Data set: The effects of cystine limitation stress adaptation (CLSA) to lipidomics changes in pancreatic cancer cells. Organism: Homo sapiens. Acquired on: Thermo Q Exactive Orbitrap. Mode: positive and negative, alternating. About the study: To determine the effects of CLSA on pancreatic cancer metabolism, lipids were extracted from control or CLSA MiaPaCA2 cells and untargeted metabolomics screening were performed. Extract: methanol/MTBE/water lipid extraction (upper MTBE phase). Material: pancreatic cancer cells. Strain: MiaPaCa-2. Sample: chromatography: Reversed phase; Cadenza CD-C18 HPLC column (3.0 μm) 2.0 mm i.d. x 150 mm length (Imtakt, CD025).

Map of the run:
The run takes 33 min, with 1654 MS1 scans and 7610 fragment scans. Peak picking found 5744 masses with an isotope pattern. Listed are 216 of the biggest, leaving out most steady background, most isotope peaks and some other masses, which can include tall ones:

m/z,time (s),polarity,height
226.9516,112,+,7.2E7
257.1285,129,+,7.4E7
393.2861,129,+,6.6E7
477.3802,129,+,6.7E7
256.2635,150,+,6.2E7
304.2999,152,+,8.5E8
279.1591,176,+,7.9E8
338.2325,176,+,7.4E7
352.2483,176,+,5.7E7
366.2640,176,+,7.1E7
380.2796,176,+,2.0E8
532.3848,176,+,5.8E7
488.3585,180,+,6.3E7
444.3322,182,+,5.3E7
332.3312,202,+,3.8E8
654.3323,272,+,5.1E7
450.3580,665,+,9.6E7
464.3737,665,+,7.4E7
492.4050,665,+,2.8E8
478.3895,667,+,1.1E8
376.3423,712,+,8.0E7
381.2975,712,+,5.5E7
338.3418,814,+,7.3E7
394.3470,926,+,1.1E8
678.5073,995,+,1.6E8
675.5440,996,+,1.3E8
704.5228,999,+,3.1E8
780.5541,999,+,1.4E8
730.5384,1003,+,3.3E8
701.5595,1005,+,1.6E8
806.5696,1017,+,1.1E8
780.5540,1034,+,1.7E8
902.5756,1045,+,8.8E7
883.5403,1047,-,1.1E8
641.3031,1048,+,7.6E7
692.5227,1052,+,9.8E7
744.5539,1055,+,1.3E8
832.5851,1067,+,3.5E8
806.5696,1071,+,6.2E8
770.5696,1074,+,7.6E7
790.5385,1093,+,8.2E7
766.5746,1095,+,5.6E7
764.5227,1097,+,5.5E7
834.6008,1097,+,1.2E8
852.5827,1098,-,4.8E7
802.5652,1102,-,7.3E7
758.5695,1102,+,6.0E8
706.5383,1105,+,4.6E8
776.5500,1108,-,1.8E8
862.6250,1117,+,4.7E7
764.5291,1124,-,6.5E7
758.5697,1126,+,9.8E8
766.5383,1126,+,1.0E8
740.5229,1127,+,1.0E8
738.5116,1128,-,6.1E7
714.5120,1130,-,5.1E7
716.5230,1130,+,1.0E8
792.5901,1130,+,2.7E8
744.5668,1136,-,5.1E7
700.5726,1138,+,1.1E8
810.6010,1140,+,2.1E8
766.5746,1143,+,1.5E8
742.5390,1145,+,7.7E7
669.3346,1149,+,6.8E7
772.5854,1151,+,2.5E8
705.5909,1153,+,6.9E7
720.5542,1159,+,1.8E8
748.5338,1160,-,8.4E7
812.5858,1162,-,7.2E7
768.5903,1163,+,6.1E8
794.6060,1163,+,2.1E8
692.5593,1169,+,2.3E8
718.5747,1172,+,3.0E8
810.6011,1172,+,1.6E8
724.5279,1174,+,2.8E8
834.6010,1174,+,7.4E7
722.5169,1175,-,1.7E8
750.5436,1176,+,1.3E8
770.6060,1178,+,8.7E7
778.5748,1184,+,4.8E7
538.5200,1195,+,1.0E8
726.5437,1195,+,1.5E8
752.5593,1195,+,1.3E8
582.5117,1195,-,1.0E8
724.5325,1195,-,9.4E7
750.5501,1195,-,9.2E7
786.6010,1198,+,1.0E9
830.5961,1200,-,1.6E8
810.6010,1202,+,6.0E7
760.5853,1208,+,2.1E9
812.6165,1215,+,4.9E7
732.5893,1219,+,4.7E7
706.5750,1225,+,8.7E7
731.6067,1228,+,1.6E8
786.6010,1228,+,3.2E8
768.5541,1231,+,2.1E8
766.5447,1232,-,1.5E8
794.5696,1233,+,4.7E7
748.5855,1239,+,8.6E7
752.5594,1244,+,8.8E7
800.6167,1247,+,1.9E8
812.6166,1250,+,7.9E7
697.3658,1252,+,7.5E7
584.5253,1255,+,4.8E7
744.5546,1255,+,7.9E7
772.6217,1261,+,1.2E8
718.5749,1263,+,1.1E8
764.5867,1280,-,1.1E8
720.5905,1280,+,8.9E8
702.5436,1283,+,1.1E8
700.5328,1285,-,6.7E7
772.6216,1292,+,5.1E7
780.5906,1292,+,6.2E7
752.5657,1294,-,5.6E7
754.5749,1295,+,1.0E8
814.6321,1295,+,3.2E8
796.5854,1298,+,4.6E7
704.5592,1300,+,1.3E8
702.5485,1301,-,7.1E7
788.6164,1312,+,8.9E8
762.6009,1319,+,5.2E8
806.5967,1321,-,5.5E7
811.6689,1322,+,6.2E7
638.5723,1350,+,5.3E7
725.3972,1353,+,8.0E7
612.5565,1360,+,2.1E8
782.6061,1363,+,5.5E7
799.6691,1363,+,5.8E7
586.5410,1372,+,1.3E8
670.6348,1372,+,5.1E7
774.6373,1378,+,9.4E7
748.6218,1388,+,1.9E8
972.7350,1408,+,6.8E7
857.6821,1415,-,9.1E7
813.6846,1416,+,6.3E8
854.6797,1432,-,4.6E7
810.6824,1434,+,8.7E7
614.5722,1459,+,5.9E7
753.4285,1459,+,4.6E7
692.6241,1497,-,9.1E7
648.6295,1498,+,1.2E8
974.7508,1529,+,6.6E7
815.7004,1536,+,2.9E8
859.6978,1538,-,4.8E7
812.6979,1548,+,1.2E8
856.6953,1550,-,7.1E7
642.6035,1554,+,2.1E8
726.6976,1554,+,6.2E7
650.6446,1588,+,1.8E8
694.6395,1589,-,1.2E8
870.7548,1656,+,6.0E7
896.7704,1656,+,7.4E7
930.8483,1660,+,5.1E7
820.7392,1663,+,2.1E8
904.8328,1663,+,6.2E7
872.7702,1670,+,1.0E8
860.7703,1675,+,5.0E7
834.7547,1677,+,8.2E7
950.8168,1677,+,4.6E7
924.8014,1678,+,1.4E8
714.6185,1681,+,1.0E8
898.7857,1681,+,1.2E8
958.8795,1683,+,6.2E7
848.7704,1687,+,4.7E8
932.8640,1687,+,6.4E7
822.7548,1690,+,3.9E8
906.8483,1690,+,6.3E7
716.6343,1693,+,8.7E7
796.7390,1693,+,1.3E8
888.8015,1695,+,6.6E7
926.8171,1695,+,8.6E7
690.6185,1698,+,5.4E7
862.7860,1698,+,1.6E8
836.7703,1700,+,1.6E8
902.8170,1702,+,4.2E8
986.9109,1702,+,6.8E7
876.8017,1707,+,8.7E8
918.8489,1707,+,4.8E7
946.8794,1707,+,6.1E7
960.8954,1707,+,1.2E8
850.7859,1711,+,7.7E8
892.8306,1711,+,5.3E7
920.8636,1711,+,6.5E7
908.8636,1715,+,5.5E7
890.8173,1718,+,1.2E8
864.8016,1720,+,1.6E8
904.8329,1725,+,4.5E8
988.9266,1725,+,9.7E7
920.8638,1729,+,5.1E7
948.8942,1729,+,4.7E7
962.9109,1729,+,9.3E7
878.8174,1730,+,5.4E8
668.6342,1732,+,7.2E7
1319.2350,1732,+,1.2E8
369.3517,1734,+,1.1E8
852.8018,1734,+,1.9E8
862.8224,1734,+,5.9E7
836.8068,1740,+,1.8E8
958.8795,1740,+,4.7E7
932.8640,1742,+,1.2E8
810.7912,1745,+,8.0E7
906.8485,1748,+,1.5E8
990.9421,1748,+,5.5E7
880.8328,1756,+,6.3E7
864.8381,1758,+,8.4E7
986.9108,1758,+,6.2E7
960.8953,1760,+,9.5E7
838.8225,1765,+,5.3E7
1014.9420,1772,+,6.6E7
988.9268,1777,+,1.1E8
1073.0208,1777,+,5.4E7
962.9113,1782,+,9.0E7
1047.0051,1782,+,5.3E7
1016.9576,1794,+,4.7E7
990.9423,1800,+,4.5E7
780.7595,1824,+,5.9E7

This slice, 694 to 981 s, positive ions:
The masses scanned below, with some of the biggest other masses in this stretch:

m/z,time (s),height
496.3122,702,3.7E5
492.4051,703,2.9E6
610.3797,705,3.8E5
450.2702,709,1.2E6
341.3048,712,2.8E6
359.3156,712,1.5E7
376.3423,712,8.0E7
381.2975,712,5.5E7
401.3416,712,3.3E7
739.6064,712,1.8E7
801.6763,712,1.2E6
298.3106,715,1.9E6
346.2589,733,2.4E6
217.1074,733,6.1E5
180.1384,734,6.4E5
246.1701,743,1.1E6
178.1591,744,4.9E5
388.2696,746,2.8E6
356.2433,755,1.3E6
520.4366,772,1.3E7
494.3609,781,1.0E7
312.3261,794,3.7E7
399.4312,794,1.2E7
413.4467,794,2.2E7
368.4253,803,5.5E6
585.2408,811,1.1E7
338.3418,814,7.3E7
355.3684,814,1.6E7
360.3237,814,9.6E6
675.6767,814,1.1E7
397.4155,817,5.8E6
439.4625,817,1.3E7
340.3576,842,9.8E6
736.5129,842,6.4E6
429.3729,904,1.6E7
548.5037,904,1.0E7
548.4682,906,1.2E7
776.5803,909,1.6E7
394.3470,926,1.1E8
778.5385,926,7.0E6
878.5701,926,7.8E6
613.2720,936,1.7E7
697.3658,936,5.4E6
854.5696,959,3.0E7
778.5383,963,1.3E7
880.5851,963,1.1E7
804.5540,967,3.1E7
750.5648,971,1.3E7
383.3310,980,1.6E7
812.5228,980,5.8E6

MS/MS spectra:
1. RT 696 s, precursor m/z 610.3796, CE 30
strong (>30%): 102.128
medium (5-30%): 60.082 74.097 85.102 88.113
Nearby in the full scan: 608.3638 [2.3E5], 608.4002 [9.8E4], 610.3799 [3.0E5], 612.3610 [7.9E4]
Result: By mass alone: 102.128 C6H16N+, 88.113 C5H14N+, 85.102 C6H13+, 74.097 C4H12N+. Candidate ion formulas, none certain: C29H56NO12+ 0.66. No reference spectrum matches.

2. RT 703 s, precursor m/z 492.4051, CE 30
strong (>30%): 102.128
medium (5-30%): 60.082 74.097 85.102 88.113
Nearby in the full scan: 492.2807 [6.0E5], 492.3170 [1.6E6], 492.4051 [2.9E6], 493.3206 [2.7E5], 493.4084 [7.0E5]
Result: Ion formula probably C30H54NO4+.
Annotated peaks: 85.102 C6H13+

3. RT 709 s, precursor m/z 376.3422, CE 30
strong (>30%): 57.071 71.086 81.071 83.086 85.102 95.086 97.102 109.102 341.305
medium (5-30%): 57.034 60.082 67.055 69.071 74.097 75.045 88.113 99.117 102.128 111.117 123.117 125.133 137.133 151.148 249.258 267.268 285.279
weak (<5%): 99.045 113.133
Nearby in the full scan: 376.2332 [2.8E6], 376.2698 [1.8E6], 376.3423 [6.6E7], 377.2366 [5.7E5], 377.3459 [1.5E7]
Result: Composition C21H46NO4+; not identified further. Likely class: Glycerolipids.
Annotated peaks: 57.034 C3H5O+; 57.071 C4H9+; 67.055 C5H7+; 69.071 C5H9+; 71.086 C5H11+; 75.045 C3H7O2+; 81.071 C6H9+; 83.086 C6H11+; 85.102 C6H13+; 95.086 C7H11+; 97.102 C7H13+; 99.045 C5H7O2+; 99.117 C7H15+; 109.102 C8H13+; 111.117 C8H15+; 113.133 C8H17+; 123.117 C9H15+; 125.133 C9H17+; 137.133 C10H17+; 151.148 C11H19+; 249.258 C18H33+; 267.268 C18H35O+; 285.279 C18H37O2+ (C3H9NO2 lost); 341.305 C21H41O3+ (H2O + NH3 lost)

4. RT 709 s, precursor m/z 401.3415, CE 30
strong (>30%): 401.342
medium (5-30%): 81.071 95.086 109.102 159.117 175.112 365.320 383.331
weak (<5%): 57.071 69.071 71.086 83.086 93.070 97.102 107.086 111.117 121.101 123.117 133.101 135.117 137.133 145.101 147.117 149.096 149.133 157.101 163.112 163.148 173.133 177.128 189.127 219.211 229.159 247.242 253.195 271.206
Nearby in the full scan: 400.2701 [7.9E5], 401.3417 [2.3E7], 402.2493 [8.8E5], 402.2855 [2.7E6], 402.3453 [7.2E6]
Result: Putatively 7-Oxocholesterol (C27H44O2, [M+H]+): CC(C)CCCC(C)C1CCC2C3C(=O)C=C4CC(O)CCC4(C)C3CCC12C.
Annotated peaks: 57.071 C4H9+; 69.071 C5H9+; 81.071 C6H9+; 83.086 C6H11+; 93.070 C7H9+; 95.086 C7H11+; 107.086 C8H11+; 109.102 C8H13+; 121.101 C9H13+; 123.117 C9H15+; 133.101 C10H13+; 135.117 C10H15+; 145.101 C11H13+; 147.117 C11H15+; 149.096 C10H13O+; 149.133 C11H17+; 157.101 C12H13+; 159.117 C12H15+; 163.112 C11H15O+; 173.133 C13H17+; 175.112 C12H15O+; 177.128 C12H17O+; 189.127 C13H17O+; 229.159 C16H21O+ (C11H24O lost); 247.242 C18H31+ (C9H14O2 lost); 271.206 C19H27O+ (C8H18O lost); 365.320 C27H41+ (2 H2O lost); 383.331 C27H43O+ (H2O lost); 401.342 precursor

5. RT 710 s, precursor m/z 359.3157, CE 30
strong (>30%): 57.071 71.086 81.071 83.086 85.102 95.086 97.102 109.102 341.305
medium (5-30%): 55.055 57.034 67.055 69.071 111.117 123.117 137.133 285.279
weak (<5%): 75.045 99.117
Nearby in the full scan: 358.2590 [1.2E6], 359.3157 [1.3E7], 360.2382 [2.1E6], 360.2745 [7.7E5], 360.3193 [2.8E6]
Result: Appears at about the same time as scan 3, and the two masses fit one molecule, C21H42O4, as [M+NH4]+ there and [M+H]+ here. [M+H]+ of MG 18:0, C21H42O4; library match, given at the level the spectrum supports. Belongs to monoacylglycerol.
Annotated peaks: 55.055 C4H7+; 57.034 C3H5O+; 57.071 C4H9+; 67.055 C5H7+; 69.071 C5H9+; 71.086 C5H11+; 75.045 C3H7O2+; 81.071 C6H9+; 83.086 C6H11+; 85.102 C6H13+; 95.086 C7H11+; 97.102 C7H13+; 99.117 C7H15+; 109.102 C8H13+; 111.117 C8H15+; 123.117 C9H15+; 137.133 C10H17+; 285.279 C18H37O2+ (C3H6O2 lost); 341.305 C21H41O3+ (H2O lost)

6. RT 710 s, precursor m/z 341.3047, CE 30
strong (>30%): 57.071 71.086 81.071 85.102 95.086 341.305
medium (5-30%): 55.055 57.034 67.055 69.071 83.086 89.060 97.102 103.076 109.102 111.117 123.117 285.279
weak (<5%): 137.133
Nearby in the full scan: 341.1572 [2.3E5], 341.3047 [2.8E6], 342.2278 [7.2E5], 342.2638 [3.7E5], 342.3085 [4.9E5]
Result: Appears at about the same time as scan 5, and together they fit one molecule, C21H42O4, as [M+H]+ there and [M+H-H2O]+ here. Lipid MG 18:0 (C21H42O4, [M+H-H2O]+); chains and positions are not fixed.
Annotated peaks: 55.055 C4H7+; 57.034 C3H5O+; 57.071 C4H9+; 67.055 C5H7+; 69.071 C5H9+; 71.086 C5H11+; 81.071 C6H9+; 83.086 C6H11+; 85.102 C6H13+; 95.086 C7H11+; 97.102 C7H13+; 103.076 C5H11O2+; 109.102 C8H13+; 111.117 C8H15+; 123.117 C9H15+; 137.133 C10H17+; 285.279 C18H37O2+ (C3H4O lost); 341.305 precursor

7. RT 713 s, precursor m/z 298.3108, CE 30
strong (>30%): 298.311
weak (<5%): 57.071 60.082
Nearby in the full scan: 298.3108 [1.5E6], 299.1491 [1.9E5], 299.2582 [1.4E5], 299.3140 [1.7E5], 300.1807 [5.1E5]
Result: Composition C19H40NO+; not identified further. A better scan would help confirm this.
Annotated peaks: 57.071 C4H9+; 60.082 C3H10N+; 298.311 precursor
Chance of each structure for C19H39NO [M+H]+: 0.11 N,N-dipropyltridecanamide, CCCCCCCCCCCCC(=O)N(CCC)CCC; 0.04 N-ethyl-N-propyltetradecanamide, CCCCCCCCCCCCCC(=O)N(CC)CCC; 0.85 something else

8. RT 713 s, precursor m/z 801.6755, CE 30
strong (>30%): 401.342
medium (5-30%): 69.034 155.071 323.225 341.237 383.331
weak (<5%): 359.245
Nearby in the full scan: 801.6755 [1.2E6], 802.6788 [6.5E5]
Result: Comes out with scan 4, and together they fit one molecule, C27H44O2, as [M+H]+ there and [2M+H]+ here. So this ion is probably C54H89O4+.
Annotated peaks: 69.034 C4H5O+; 155.071 C8H11O3+; 383.331 C27H43O+; 401.342 C27H45O2+

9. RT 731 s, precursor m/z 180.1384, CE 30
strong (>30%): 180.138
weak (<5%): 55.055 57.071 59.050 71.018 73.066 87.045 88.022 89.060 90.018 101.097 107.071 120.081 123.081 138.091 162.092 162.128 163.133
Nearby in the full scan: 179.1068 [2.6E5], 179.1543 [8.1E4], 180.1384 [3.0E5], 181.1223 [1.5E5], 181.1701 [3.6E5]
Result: Ion formula probably C11H18NO+.
Annotated peaks: 55.055 C4H7+ (C7H11NO lost); 57.071 C4H9+ (C7H9NO lost); 59.050 C3H7O+ (C8H11N lost); 73.066 C4H9O+ (C7H9N lost); 101.097 C6H13O+ (C5H5N lost); 120.081 C8H10N+ (C3H8O lost); 123.081 C8H11O+ (C3H7N lost); 138.091 C8H12NO+ (C3H6 lost); 162.128 C11H16N+ (H2O lost); 180.138 precursor

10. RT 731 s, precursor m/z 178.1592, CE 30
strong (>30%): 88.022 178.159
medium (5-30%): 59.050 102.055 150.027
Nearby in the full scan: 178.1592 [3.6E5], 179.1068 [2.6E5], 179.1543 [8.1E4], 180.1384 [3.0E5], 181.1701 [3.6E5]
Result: Ion formula probably C12H20N+. This spectrum alone may not be enough to confirm it.

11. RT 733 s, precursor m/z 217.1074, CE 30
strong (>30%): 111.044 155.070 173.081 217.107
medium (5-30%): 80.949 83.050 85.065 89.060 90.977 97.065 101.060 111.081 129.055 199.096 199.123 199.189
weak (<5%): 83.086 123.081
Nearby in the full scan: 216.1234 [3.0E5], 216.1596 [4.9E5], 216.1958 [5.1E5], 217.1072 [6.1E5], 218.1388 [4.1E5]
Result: Composition C10H17O5+; not identified further.
Annotated peaks: 83.050 C5H7O+ (C5H10O4 lost); 83.086 C6H11+ (C4H6O5 lost); 85.065 C5H9O+ (C5H8O4 lost); 89.060 C4H9O2+ (C6H8O3 lost); 97.065 C6H9O+ (C4H8O4 lost); 101.060 C5H9O2+ (C5H8O3 lost); 111.044 C6H7O2+ (C4H10O3 lost); 111.081 C7H11O+ (C3H6O4 lost); 123.081 C8H11O+ (C2H6O4 lost); 129.055 C6H9O3+ (C4H8O2 lost); 155.070 C8H11O3+ (C2H6O2 lost); 173.081 C8H13O4+ (C2H4O lost); 199.096 C10H15O4+ (H2O lost); 217.107 precursor

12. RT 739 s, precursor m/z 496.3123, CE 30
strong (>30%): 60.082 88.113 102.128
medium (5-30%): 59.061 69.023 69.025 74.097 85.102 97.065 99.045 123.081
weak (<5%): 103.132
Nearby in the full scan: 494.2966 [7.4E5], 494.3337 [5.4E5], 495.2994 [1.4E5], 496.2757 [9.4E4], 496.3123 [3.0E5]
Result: By mass alone: 123.081 C8H11O+, 102.128 C6H16N+, 99.045 C5H7O2+, 97.065 C6H9O+, 88.113 C5H14N+, 85.102 C6H13+, 74.097 C4H12N+. Formula: undetermined. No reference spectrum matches.

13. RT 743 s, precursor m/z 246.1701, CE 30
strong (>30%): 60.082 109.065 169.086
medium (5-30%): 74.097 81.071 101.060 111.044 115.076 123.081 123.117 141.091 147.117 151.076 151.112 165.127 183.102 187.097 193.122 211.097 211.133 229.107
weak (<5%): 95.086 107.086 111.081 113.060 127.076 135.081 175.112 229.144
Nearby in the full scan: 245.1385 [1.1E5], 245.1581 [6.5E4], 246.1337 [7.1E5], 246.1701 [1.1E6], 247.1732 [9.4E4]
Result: Composition C12H24NO4+; not identified further.
Annotated peaks: 81.071 C6H9+ (C6H15NO4 lost); 95.086 C7H11+ (C5H13NO4 lost); 101.060 C5H9O2+ (C7H15NO2 lost); 107.086 C8H11+; 109.065 C7H9O+; 111.044 C6H7O2+; 111.081 C7H11O+ (C5H13NO3 lost); 113.060 C6H9O2+ (C6H15NO2 lost); 115.076 C6H11O2+ (C6H13NO2 lost); 123.081 C8H11O+; 123.117 C9H15+ (C3H9NO4 lost); 127.076 C7H11O2+ (C5H13NO2 lost); 135.081 C9H11O+; 141.091 C8H13O2+ (C4H11NO2 lost); 147.117 C11H15+; 151.076 C9H11O2+; 151.112 C10H15O+; 165.127 C11H17O+; 169.086 C9H13O3+; 175.112 C12H15O+; 183.102 C10H15O3+; 187.097 C9H15O4+ (C3H9N lost); 193.122 C12H17O2+ (2 H2O + NH3 lost); 211.133 C12H19O3+ (H2O + NH3 lost); 229.144 C12H21O4+ (NH3 lost)

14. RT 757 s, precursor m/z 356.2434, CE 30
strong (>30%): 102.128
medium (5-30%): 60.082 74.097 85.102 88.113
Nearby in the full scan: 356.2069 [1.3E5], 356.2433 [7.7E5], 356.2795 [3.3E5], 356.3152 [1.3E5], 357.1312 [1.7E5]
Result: Ion formula probably C19H34NO5+.
Annotated peaks: 60.082 C3H10N+; 74.097 C4H12N+; 85.102 C6H13+; 88.113 C5H14N+; 102.128 C6H16N+
Chance of each structure for C19H30O5 [M+NH4]+: 0.18 Dodecyl gallate, CCCCCCCCCCCCOC(=O)c1cc(O)c(O)c(O)c1; 0.82 something else

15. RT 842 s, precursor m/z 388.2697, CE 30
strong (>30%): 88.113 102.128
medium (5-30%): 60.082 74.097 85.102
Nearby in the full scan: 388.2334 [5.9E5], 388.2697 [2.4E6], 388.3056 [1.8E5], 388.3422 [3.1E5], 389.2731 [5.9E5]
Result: Ion formula probably C20H38NO6+.
Annotated peaks: 85.102 C6H13+

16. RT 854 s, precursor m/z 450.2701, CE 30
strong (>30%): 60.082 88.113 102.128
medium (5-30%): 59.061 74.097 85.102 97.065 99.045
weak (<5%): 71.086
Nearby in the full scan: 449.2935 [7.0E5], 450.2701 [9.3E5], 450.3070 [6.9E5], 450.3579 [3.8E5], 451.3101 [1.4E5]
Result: By mass alone: 102.128 C6H16N+, 99.045 C5H7O2+, 97.065 C6H9O+, 88.113 C5H14N+, 85.102 C6H13+, 74.097 C4H12N+. Formula: undetermined. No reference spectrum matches. The spectrum may be mixed.

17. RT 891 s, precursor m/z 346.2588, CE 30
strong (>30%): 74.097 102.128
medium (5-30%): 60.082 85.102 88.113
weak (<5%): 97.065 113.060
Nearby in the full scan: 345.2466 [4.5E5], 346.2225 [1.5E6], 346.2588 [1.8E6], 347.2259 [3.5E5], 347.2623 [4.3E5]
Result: Ion formula probably C18H36NO5+.
Annotated peaks: 60.082 C3H10N+; 74.097 C4H12N+; 85.102 C6H13+; 88.113 C5H14N+; 97.065 C6H9O+; 102.128 C6H16N+; 113.060 C6H9O2+

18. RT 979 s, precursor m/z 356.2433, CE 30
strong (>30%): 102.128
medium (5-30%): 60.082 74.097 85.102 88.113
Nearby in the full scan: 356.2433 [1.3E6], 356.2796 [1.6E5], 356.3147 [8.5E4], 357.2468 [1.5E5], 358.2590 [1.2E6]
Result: Ion formula probably C19H34NO5+.
Annotated peaks: 60.082 C3H10N+; 74.097 C4H12N+; 85.102 C6H13+; 88.113 C5H14N+; 102.128 C6H16N+
Chance of each structure for C19H30O5 [M+NH4]+: 0.18 Dodecyl gallate, CCCCCCCCCCCCOC(=O)c1cc(O)c(O)c(O)c1; 0.82 something else

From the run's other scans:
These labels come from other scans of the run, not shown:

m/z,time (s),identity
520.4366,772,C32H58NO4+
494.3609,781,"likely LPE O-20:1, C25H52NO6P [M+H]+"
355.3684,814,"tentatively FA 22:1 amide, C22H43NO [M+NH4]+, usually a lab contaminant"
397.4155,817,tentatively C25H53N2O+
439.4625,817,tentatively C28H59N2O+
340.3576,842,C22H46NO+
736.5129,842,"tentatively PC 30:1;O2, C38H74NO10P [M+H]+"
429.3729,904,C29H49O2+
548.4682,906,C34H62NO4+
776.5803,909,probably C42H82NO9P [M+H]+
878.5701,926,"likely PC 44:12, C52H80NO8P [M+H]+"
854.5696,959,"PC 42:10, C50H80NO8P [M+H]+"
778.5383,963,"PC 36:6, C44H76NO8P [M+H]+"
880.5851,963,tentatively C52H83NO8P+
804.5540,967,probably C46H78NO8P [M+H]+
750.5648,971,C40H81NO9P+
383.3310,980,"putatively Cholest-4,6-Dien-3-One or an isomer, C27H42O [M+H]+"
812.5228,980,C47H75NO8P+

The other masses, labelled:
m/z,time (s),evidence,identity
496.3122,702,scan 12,no label
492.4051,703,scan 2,tentatively C30H54NO4+
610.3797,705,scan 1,no label
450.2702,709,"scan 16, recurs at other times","no label (perhaps background, or a peak's tail)"
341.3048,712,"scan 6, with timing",probably [M+H-H2O]+ of the molecule that gives 359.3156 (putatively MG 18:0)
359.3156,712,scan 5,"putatively MG 18:0, C21H42O4 [M+H]+"
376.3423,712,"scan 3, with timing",probably [M+NH4]+ of the molecule that gives 359.3156 (putatively MG 18:0)
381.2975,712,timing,probably [M+Na]+ of the molecule that gives 359.3156 (putatively MG 18:0)
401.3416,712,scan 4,"putatively 7-Oxocholesterol, C27H44O2 [M+H]+"
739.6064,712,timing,probably [2M+Na]+ of the molecule that gives 359.3156 (putatively MG 18:0)
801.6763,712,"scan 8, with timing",probably [2M+H]+ of the molecule that gives 401.3416 (putatively 7-Oxocholesterol)
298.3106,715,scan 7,probably C19H40NO+
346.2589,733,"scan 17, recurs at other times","tentatively C18H36NO5+ (perhaps background, or a peak's tail)"
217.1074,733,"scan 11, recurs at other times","C10H17O5+ (perhaps background, or a peak's tail)"
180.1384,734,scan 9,tentatively C11H18NO+
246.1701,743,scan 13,C12H24NO4+
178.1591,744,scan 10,tentatively C12H20N+
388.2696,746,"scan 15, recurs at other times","tentatively C20H38NO6+ (perhaps background, or a peak's tail)"
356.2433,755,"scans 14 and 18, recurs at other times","tentatively C19H34NO5+ (perhaps background, or a peak's tail)"
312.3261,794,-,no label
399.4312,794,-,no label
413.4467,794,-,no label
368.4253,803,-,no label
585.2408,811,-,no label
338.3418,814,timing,"probably [M+H]+ of the molecule that gives 355.3684 (tentatively FA 22:1 amide), usually a lab contaminant"
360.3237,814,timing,"probably [M+Na]+ of the molecule that gives 355.3684 (tentatively FA 22:1 amide), usually a lab contaminant"
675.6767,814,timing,"probably [2M+H]+ of the molecule that gives 355.3684 (tentatively FA 22:1 amide), usually a lab contaminant"
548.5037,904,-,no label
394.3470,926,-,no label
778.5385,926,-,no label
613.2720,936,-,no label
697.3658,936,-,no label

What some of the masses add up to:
- At 712 s, 2 masses probably come from one molecule, putatively 7-Oxocholesterol (C27H44O2): 401.3416 [M+H]+ and 801.6763 [2M+H]+.
- At 712 s, 5 masses probably come from one molecule, putatively MG 18:0 (C21H42O4): 359.3156 [M+H]+, 381.2975 [M+Na]+, 376.3423 [M+NH4]+, 341.3048 [M+H-H2O]+ and 739.6064 [2M+Na]+.
- At 814 s, 4 masses probably come from one molecule, tentatively FA 22:1 amide (C22H43NO), usually a lab contaminant: 355.3684 [M+NH4]+, 338.3418 [M+H]+, 360.3237 [M+Na]+ and 675.6767 [2M+H]+.